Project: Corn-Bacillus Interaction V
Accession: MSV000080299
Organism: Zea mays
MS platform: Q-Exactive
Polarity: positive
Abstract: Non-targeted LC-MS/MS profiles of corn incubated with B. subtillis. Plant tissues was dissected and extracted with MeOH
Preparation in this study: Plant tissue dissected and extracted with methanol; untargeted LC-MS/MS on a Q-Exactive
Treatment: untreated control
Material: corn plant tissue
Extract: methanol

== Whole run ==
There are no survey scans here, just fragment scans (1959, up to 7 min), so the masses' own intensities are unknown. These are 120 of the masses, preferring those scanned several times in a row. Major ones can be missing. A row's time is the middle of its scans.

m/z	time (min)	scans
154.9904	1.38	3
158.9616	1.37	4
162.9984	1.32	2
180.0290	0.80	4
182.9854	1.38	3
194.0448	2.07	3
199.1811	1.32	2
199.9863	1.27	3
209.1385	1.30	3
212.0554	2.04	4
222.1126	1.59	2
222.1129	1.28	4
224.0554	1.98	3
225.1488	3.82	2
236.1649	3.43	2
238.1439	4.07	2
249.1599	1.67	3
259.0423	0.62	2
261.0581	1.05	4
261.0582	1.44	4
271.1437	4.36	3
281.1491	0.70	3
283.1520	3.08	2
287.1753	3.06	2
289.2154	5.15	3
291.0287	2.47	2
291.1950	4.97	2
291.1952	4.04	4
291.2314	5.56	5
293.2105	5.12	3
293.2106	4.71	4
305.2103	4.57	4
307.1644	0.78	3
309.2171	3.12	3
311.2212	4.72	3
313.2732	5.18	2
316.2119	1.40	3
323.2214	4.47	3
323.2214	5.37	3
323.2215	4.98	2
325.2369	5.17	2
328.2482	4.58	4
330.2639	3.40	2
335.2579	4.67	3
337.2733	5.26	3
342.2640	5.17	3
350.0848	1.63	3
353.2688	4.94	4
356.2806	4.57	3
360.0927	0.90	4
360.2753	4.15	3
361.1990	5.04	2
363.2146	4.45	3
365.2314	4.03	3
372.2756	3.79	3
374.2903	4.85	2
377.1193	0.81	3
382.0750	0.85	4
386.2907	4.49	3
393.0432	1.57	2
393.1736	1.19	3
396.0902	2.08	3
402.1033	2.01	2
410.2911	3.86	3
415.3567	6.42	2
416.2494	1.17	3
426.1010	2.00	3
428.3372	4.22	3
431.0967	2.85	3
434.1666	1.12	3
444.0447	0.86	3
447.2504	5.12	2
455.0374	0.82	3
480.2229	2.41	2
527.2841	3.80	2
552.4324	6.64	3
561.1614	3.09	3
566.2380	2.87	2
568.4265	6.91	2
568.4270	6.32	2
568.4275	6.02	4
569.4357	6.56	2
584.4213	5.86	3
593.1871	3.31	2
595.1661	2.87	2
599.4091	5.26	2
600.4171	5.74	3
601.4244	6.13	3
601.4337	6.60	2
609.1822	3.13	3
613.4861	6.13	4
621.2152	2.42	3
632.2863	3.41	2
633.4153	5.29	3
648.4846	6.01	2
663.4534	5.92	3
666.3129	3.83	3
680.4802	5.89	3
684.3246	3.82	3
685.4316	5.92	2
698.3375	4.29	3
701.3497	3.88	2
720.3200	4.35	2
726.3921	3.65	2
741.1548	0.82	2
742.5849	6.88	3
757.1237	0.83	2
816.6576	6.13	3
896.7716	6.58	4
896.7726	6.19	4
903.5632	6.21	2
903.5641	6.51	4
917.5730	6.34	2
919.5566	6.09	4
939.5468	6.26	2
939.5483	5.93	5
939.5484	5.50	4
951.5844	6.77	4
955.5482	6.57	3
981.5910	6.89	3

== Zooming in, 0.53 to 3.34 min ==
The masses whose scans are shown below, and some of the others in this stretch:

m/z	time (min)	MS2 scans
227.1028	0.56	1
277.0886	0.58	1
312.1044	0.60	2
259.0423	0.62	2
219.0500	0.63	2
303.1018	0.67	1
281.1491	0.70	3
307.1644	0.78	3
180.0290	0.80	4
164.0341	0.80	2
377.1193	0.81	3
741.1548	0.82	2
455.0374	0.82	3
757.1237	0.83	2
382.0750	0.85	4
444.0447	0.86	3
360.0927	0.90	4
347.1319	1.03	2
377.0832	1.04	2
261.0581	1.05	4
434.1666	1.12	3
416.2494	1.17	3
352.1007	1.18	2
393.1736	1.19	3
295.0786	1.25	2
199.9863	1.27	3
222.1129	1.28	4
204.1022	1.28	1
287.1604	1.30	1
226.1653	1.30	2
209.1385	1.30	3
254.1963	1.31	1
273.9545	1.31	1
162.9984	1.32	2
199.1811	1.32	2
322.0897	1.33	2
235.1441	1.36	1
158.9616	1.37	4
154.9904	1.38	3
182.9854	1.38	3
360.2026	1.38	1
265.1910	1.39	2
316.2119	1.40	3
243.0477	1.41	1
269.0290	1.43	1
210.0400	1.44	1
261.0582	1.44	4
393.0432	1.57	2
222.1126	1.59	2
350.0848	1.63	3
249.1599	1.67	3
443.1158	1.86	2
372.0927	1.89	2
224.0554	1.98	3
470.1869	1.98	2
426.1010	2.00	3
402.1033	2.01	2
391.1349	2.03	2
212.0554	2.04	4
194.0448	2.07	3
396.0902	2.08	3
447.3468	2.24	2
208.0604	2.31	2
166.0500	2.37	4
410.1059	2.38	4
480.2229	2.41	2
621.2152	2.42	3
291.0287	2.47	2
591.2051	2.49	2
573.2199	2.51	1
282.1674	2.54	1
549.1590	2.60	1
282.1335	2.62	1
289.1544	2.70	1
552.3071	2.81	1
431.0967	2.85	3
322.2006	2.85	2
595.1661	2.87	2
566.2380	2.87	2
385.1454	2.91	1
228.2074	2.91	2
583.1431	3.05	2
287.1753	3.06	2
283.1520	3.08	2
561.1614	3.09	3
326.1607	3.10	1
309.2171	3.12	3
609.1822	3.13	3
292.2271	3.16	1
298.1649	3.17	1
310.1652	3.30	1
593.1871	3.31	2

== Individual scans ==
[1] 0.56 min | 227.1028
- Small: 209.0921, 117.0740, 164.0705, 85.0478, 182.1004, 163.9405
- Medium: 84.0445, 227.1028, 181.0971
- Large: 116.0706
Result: [M+H]+ of PyroGlu-Pro (C10H14N2O4); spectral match. O=C1CCC(C(=O)N2CCCC2C(=O)O)N1. Class: Organic acids and derivatives > Carboxylic acids and derivatives.
Assigned peaks: m/z 84.0445 C4H6NO+ (*C1CCC(=O)N1) | m/z 116.0706 C5H10NO2+ | m/z 164.0705 C9H10NO2+ loss of CH5NO2 | m/z 181.0971 C9H13N2O2+ loss of CH2O2 | m/z 209.0921 C10H13N2O3+ loss of H2O | m/z 227.1028 C10H15N2O4+ (precursor)

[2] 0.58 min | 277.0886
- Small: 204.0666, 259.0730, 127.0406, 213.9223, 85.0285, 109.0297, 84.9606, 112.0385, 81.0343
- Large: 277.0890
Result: Fragments with one fitting formula: 85.0285 C4H5O2+. Formula: undetermined. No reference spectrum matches.

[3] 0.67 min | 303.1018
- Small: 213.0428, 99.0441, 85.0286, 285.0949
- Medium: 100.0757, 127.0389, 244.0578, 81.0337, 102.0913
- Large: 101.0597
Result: Fragments with one fitting formula: 127.0389 C6H7O3+, 102.0913 C5H12NO+, 101.0597 C5H9O2+, 100.0757 C5H10NO+, 99.0441 C5H7O2+, 85.0286 C4H5O2+, 81.0337 C5H5O+. Formula: undetermined. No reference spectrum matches.

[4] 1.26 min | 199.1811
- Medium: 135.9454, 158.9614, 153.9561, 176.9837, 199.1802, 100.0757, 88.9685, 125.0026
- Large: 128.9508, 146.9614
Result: Ion formula probably C11H23N2O+. This spectrum alone may not be enough to confirm it. Much of the strong signal is not assigned to this ion.

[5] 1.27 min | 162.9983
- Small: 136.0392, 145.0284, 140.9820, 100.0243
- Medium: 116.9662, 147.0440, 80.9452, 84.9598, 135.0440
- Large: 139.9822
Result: Reads as inorganic or metal-containing ion.

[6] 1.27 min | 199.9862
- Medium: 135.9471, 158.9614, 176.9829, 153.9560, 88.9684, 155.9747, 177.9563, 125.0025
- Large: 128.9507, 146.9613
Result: Reads as inorganic or metal-containing ion.

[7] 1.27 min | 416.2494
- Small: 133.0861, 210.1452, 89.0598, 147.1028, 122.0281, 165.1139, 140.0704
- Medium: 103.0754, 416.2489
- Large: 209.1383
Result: Fragments with one fitting formula: 103.0754 C5H11O2+, 89.0598 C4H9O2+. Formula candidates: C17H38NO10+, score 0.36. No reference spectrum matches.

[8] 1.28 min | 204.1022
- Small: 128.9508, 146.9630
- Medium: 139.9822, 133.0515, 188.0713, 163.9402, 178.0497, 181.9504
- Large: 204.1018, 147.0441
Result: C12H14NO2+; most likely C12H13NO2 as [M+H]+. No structure assigned.

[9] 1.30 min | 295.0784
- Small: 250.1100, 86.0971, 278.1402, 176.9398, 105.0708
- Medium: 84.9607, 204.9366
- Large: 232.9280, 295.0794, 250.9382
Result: Reads as inorganic or metal-containing ion.

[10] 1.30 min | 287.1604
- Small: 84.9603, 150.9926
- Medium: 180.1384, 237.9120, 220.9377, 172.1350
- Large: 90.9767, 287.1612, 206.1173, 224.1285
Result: Ion formula C13H23N2O5+; adduct and structure open. This scan alone may not settle the call.

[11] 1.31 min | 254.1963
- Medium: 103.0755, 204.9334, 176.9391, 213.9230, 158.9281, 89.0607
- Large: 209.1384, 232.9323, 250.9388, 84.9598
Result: Ion formula probably C11H28NO5+. This scan alone may not settle the call. Much of the strong signal is not assigned to this ion.

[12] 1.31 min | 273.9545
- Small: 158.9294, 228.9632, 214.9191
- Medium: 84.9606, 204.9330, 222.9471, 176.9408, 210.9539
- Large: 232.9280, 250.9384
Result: Reads as inorganic or metal-containing ion.

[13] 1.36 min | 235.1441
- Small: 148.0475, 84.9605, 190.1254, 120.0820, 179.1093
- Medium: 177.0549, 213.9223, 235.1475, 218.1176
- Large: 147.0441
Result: Likely Coumaroyl putrescin, NCCCCNC(=O)C=Cc1ccc(O)cc1 (C13H18N2O2, [M+H]+). This scan alone may not settle the call.
Structure candidates for C13H18N2O2 [M+H]+, most likely first: 0.81 Coumaroyl putrescin, NCCCCNC(=O)C=Cc1ccc(O)cc1 | 0.19 other
Assigned peaks: m/z 147.0441 C9H7O2+ coumaroyl acylium | m/z 218.1176 C13H16NO2+ loss of NH3

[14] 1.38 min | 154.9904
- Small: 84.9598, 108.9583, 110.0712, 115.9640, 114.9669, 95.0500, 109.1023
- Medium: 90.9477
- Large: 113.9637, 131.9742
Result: Reads as inorganic or metal-containing ion.

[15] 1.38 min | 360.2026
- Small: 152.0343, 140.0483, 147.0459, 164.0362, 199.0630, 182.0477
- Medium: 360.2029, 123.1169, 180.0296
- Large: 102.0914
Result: C17H30NO7+; most likely C17H29NO7 as [M+H]+. No structure assigned. This scan alone may not settle the call.
Structure candidates for C17H29NO7 [M+H]+, most likely first: 0.11 CC1(C)CC(OC(=O)CC(CC(=O)O)C(=O)O)CC(C)(C)N1CCO (in silico) | 0.89 other
Assigned peaks: m/z 102.0914 C5H12NO+ | m/z 123.1169 C9H15+ | m/z 152.0343 C7H6NO3+ | m/z 180.0296 C8H6NO4+ | m/z 360.2029 C17H30NO7+ (precursor)

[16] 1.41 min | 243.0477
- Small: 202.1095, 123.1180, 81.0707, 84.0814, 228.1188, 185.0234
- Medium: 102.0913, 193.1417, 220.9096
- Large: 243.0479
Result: Formula: undetermined. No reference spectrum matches.

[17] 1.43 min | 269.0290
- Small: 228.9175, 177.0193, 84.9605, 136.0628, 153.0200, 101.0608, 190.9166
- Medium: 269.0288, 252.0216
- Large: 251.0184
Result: Neutral losses: H2O to 251.0184. Formula candidates: C11H9O8+, score 0.83. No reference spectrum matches.

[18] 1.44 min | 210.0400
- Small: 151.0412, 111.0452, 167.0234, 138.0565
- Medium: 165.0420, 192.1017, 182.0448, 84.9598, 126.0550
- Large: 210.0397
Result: Ion formula C9H8NO5+; adduct and structure open. This scan alone may not settle the call.

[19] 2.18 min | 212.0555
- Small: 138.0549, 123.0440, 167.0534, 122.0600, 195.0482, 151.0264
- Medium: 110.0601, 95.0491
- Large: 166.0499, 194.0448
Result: Likely DIMBOA, COc1ccc2c(c1)OC(O)C(=O)N2O (C9H9NO5, [M+H]+). Likely class: Benzoxazines.
Structure candidates for C9H9NO5 [M+H]+, most likely first: 0.79 DIMBOA, COc1ccc2c(c1)OC(O)C(=O)N2O | 0.21 other
Assigned peaks: m/z 95.0491 C6H7O+ | m/z 110.0601 C6H8NO+ | m/z 122.0600 C7H8NO+ loss of C2H2O4 | m/z 123.0440 C7H7O2+ loss of C2H3NO3 | m/z 138.0549 C7H8NO2+ loss of C2H2O3 | m/z 166.0499 C8H8NO3+ loss of CH2O2 | m/z 194.0448 C9H8NO4+ loss of H2O

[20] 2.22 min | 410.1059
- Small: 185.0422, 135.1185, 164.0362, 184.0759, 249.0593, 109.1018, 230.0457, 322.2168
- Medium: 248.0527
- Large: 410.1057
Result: C16H21NNaO10+; most likely C16H21NO10 as [M+Na]+. No structure assigned.
Assigned peaks: m/z 109.1018 C8H13+ | m/z 184.0759 C12H10NO+ | m/z 185.0422 C6H10NaO5+ | m/z 248.0527 C10H11NNaO5+ | m/z 410.1057 C16H21NNaO10+ (precursor)

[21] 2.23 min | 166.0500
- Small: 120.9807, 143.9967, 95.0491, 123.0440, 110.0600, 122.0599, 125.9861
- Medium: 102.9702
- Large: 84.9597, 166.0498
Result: Ion formula C8H8NO3+; adduct and structure open. May be an in-source fragment. Much of the strong signal is not assigned to this ion.

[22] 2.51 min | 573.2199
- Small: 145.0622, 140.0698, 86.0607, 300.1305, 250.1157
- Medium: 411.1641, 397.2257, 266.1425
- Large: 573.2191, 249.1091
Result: Fragments with one fitting formula: 86.0607 C4H8NO+. Formula candidates: C30H34N2NaO8+, score 0.16. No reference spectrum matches.

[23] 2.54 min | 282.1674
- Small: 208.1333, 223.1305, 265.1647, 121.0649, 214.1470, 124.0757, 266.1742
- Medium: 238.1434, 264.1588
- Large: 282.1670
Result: Ion formula probably C13H25NNaO4+. Another ion of the same compound would help confirm this.

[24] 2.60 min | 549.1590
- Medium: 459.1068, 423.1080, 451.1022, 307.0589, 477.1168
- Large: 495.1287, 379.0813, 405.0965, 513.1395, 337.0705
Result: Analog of Isoviolanthin (CC1OC(c2c(O)c(C3OC(CO)C(O)C(O)C3O)c3oc(-c4ccc(O)cc4)cc(=O)c3c2O)C(O)C(O)C1O); mass difference -30.0106, -CH2O. (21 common, 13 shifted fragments) Ion C26H29O13+, neutral C26H28O13. The formula is firmer than the structure.
Assigned peaks: m/z 307.0589 C18H11O5+ | m/z 337.0705 C19H13O6+ | m/z 405.0965 C23H17O7+ | m/z 423.1080 C23H19O8+ | m/z 451.1022 C24H19O9+ | m/z 459.1068 C26H19O8+ | m/z 477.1168 C26H21O9+ | m/z 495.1287 C26H23O10+ loss of 3 H2O | m/z 513.1395 C26H25O11+ loss of 2 H2O

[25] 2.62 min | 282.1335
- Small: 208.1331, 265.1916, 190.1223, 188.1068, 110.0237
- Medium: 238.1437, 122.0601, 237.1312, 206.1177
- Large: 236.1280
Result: C14H20NO5+; most likely C14H19NO5 as [M+H]+. No structure assigned.
Assigned peaks: m/z 110.0237 C5H4NO2+ | m/z 122.0601 C7H8NO+ | m/z 188.1068 C12H14NO+ loss of C2H6O4 | m/z 190.1223 C12H16NO+ loss of C2H4O4 | m/z 206.1177 C12H16NO2+ loss of C2H4O3 | m/z 208.1331 C12H18NO2+ loss of C2H2O3 | m/z 236.1280 C13H18NO3+ loss of CH2O2 | m/z 238.1437 C13H20NO3+ loss of CO2

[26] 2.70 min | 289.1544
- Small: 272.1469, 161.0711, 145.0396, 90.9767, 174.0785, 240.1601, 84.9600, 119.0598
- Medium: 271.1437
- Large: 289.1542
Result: C16H21N2O3+; most likely C16H20N2O3 as [M+H]+. No structure assigned.
Assigned peaks: m/z 145.0396 C8H5N2O+ | m/z 161.0711 C9H9N2O+ | m/z 271.1437 C16H19N2O2+ loss of H2O | m/z 289.1542 C16H21N2O3+ (precursor)

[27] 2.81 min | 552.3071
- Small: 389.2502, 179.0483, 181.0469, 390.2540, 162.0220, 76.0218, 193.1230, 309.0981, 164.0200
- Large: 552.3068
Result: Formula: undetermined. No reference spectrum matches.

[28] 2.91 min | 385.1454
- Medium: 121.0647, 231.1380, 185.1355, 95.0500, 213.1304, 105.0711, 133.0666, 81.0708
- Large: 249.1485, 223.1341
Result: Fragments with one fitting formula: 121.0647 C8H9O+. Formula: undetermined. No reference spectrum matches.

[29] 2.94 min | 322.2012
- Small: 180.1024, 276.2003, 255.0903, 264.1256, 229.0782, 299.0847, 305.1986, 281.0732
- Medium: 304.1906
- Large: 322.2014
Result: Ion formula C18H28NO4+; adduct and structure open.
Assigned peaks: m/z 180.1024 C10H14NO2+ | m/z 304.1906 C18H26NO3+ loss of H2O | m/z 305.1986 C18H27NO3+• | m/z 322.2014 C18H28NO4+ (precursor)

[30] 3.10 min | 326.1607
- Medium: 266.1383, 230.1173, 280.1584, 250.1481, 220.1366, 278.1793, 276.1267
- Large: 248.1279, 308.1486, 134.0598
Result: Formula candidates: C16H24NO6+, score 0.59. Top candidate: [M+H]+ of C16H23NO6. Assuming C16H24NO6+: peaks explained: 308.1486 C16H22NO5+, 266.1383 C14H20NO4+, 248.1279 C14H18NO3+, 230.1173 C14H16NO2+, 134.0598 C8H8NO+. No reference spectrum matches.

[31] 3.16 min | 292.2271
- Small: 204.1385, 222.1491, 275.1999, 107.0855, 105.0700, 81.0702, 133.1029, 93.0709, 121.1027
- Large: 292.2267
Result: C18H30NO2+; most likely C18H29NO2 as [M+H]+. No structure assigned.
Assigned peaks: m/z 81.0702 C6H9+ | m/z 93.0709 C7H9+ | m/z 105.0700 C8H9+ | m/z 107.0855 C8H11+ | m/z 204.1385 C13H18NO+ loss of C5H12O | m/z 222.1491 C13H20NO2+ loss of C5H10 | m/z 275.1999 C18H27O2+ loss of NH3 | m/z 292.2267 C18H30NO2+ (precursor)

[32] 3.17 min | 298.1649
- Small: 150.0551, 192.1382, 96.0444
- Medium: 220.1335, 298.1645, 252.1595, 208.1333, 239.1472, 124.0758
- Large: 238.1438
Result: Ion formula C15H24NO5+; adduct and structure open.
Assigned peaks: m/z 96.0444 C5H6NO+ | m/z 124.0758 C7H10NO+ | m/z 150.0551 C8H8NO2+ | m/z 192.1382 C12H18NO+ | m/z 208.1333 C12H18NO2+ loss of C3H6O3 | m/z 220.1335 C13H18NO2+ loss of C2H6O3 | m/z 238.1438 C13H20NO3+ loss of C2H4O2 | m/z 252.1595 C14H22NO3+ loss of CH2O2 | m/z 298.1645 C15H24NO5+ (precursor)

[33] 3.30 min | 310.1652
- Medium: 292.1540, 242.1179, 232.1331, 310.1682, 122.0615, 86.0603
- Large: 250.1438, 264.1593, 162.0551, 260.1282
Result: Ion formula C16H24NO5+; adduct and structure open.
Assigned peaks: m/z 86.0603 C4H8NO+ | m/z 162.0551 C9H8NO2+ | m/z 232.1331 C14H18NO2+ loss of C2H6O3 | m/z 242.1179 C15H16NO2+ | m/z 250.1438 C14H20NO3+ loss of C2H4O2 | m/z 260.1282 C15H18NO3+ | m/z 264.1593 C15H22NO3+ loss of CH2O2 | m/z 292.1540 C16H22NO4+ loss of H2O | m/z 310.1682 C16H24NO5+ (precursor)

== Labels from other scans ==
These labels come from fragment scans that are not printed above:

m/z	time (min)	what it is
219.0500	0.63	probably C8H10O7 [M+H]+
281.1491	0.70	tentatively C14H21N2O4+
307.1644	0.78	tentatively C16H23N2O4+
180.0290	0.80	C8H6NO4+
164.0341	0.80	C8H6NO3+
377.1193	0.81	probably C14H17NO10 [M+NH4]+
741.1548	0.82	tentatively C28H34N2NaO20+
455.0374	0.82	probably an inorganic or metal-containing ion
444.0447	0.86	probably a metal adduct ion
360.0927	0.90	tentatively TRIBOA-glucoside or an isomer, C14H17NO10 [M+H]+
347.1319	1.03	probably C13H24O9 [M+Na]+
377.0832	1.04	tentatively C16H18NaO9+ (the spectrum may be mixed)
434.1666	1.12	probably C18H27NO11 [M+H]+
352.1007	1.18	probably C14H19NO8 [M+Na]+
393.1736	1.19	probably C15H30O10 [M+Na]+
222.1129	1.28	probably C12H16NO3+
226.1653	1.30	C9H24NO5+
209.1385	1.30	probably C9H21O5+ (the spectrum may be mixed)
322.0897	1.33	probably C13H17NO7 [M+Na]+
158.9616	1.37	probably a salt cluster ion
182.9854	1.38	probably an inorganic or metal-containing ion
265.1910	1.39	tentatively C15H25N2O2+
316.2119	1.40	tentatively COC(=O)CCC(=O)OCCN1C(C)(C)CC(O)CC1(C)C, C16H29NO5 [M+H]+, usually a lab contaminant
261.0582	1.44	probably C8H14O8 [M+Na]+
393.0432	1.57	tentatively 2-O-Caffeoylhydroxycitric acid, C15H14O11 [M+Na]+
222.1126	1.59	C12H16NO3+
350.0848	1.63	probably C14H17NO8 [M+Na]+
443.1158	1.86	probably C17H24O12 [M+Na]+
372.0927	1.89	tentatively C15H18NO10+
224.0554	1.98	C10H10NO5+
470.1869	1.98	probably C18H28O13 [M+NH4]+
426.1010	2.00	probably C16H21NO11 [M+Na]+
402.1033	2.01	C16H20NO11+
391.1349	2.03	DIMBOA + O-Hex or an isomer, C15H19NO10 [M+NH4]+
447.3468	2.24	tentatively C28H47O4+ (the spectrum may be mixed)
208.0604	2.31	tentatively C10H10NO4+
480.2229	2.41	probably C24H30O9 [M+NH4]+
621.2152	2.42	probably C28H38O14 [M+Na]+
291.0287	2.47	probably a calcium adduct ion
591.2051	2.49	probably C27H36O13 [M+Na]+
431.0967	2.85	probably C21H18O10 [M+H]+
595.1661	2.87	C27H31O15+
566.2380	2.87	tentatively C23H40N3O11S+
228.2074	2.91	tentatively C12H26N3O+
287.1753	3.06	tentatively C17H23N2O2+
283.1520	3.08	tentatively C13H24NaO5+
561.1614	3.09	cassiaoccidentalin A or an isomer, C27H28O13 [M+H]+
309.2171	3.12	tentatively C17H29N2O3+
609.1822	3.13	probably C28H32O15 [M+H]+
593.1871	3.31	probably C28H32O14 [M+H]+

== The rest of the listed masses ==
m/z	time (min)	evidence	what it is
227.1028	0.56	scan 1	putatively PyroGlu-Pro, C10H14N2O4 [M+H]+
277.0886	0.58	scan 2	unlabelled
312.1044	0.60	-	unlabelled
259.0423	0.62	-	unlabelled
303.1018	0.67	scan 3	unlabelled
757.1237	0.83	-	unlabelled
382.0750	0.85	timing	probably [M+Na]+ of the molecule that gives 360.0927 (tentatively TRIBOA-glucoside or an isomer)
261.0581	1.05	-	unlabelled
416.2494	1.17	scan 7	unlabelled
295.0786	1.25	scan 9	probably an inorganic or metal-containing ion
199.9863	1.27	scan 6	probably an inorganic or metal-containing ion
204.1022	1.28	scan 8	probably C12H13NO2 [M+H]+
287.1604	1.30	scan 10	probably C13H23N2O5+
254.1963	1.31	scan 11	tentatively C11H28NO5+ (the spectrum may be mixed)
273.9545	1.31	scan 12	probably an inorganic or metal-containing ion
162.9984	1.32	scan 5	probably an inorganic or metal-containing ion
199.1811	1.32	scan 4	tentatively C11H23N2O+ (the spectrum may be mixed)
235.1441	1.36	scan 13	likely Coumaroyl putrescin, C13H18N2O2 [M+H]+
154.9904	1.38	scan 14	probably an inorganic or metal-containing ion
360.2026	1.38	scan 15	probably C17H29NO7 [M+H]+
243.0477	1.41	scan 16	unlabelled
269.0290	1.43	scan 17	unlabelled
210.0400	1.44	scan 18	probably C9H8NO5+
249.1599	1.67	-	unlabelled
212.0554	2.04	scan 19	likely DIMBOA, C9H9NO5 [M+H]+
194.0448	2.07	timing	probably [M+H-H2O]+ of the molecule that gives 212.0554 (likely DIMBOA)
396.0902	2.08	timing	probably [M+Na]+ of the molecule that gives 391.1349 (DIMBOA + O-Hex or an isomer)
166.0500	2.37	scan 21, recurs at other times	probably C8H8NO3+ (the spectrum may be mixed) (perhaps background, or a peak's tail)
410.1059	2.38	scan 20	probably C16H21NO10 [M+Na]+
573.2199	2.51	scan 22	unlabelled
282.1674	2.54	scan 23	tentatively C13H25NNaO4+
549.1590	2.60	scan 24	C26H29O13+
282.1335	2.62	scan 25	probably C14H19NO5 [M+H]+
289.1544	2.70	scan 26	probably C16H20N2O3 [M+H]+
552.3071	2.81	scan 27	unlabelled
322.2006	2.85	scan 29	C18H28NO4+
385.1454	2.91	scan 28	unlabelled
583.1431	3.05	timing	probably [M+Na]+ of the molecule that gives 561.1614 (cassiaoccidentalin A or an isomer)
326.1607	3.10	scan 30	unlabelled
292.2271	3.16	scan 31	probably C18H29NO2 [M+H]+
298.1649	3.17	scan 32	C15H24NO5+
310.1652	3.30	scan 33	C16H24NO5+

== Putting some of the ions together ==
- At 0.90 min, 2 masses probably come from one molecule, tentatively TRIBOA-glucoside or an isomer (C14H17NO10): 360.0927 [M+H]+ and 382.0750 [M+Na]+.
- At 2.03 min, 2 masses probably come from one molecule, DIMBOA + O-Hex or an isomer (C15H19NO10): 391.1349 [M+NH4]+ and 396.0902 [M+Na]+.
- At 2.04 min, 2 masses probably come from one molecule, likely DIMBOA (C9H9NO5): 212.0554 [M+H]+ and 194.0448 [M+H-H2O]+.
- At 3.09 min, 2 masses probably come from one molecule, cassiaoccidentalin A or an isomer (C27H28O13): 561.1614 [M+H]+ and 583.1431 [M+Na]+.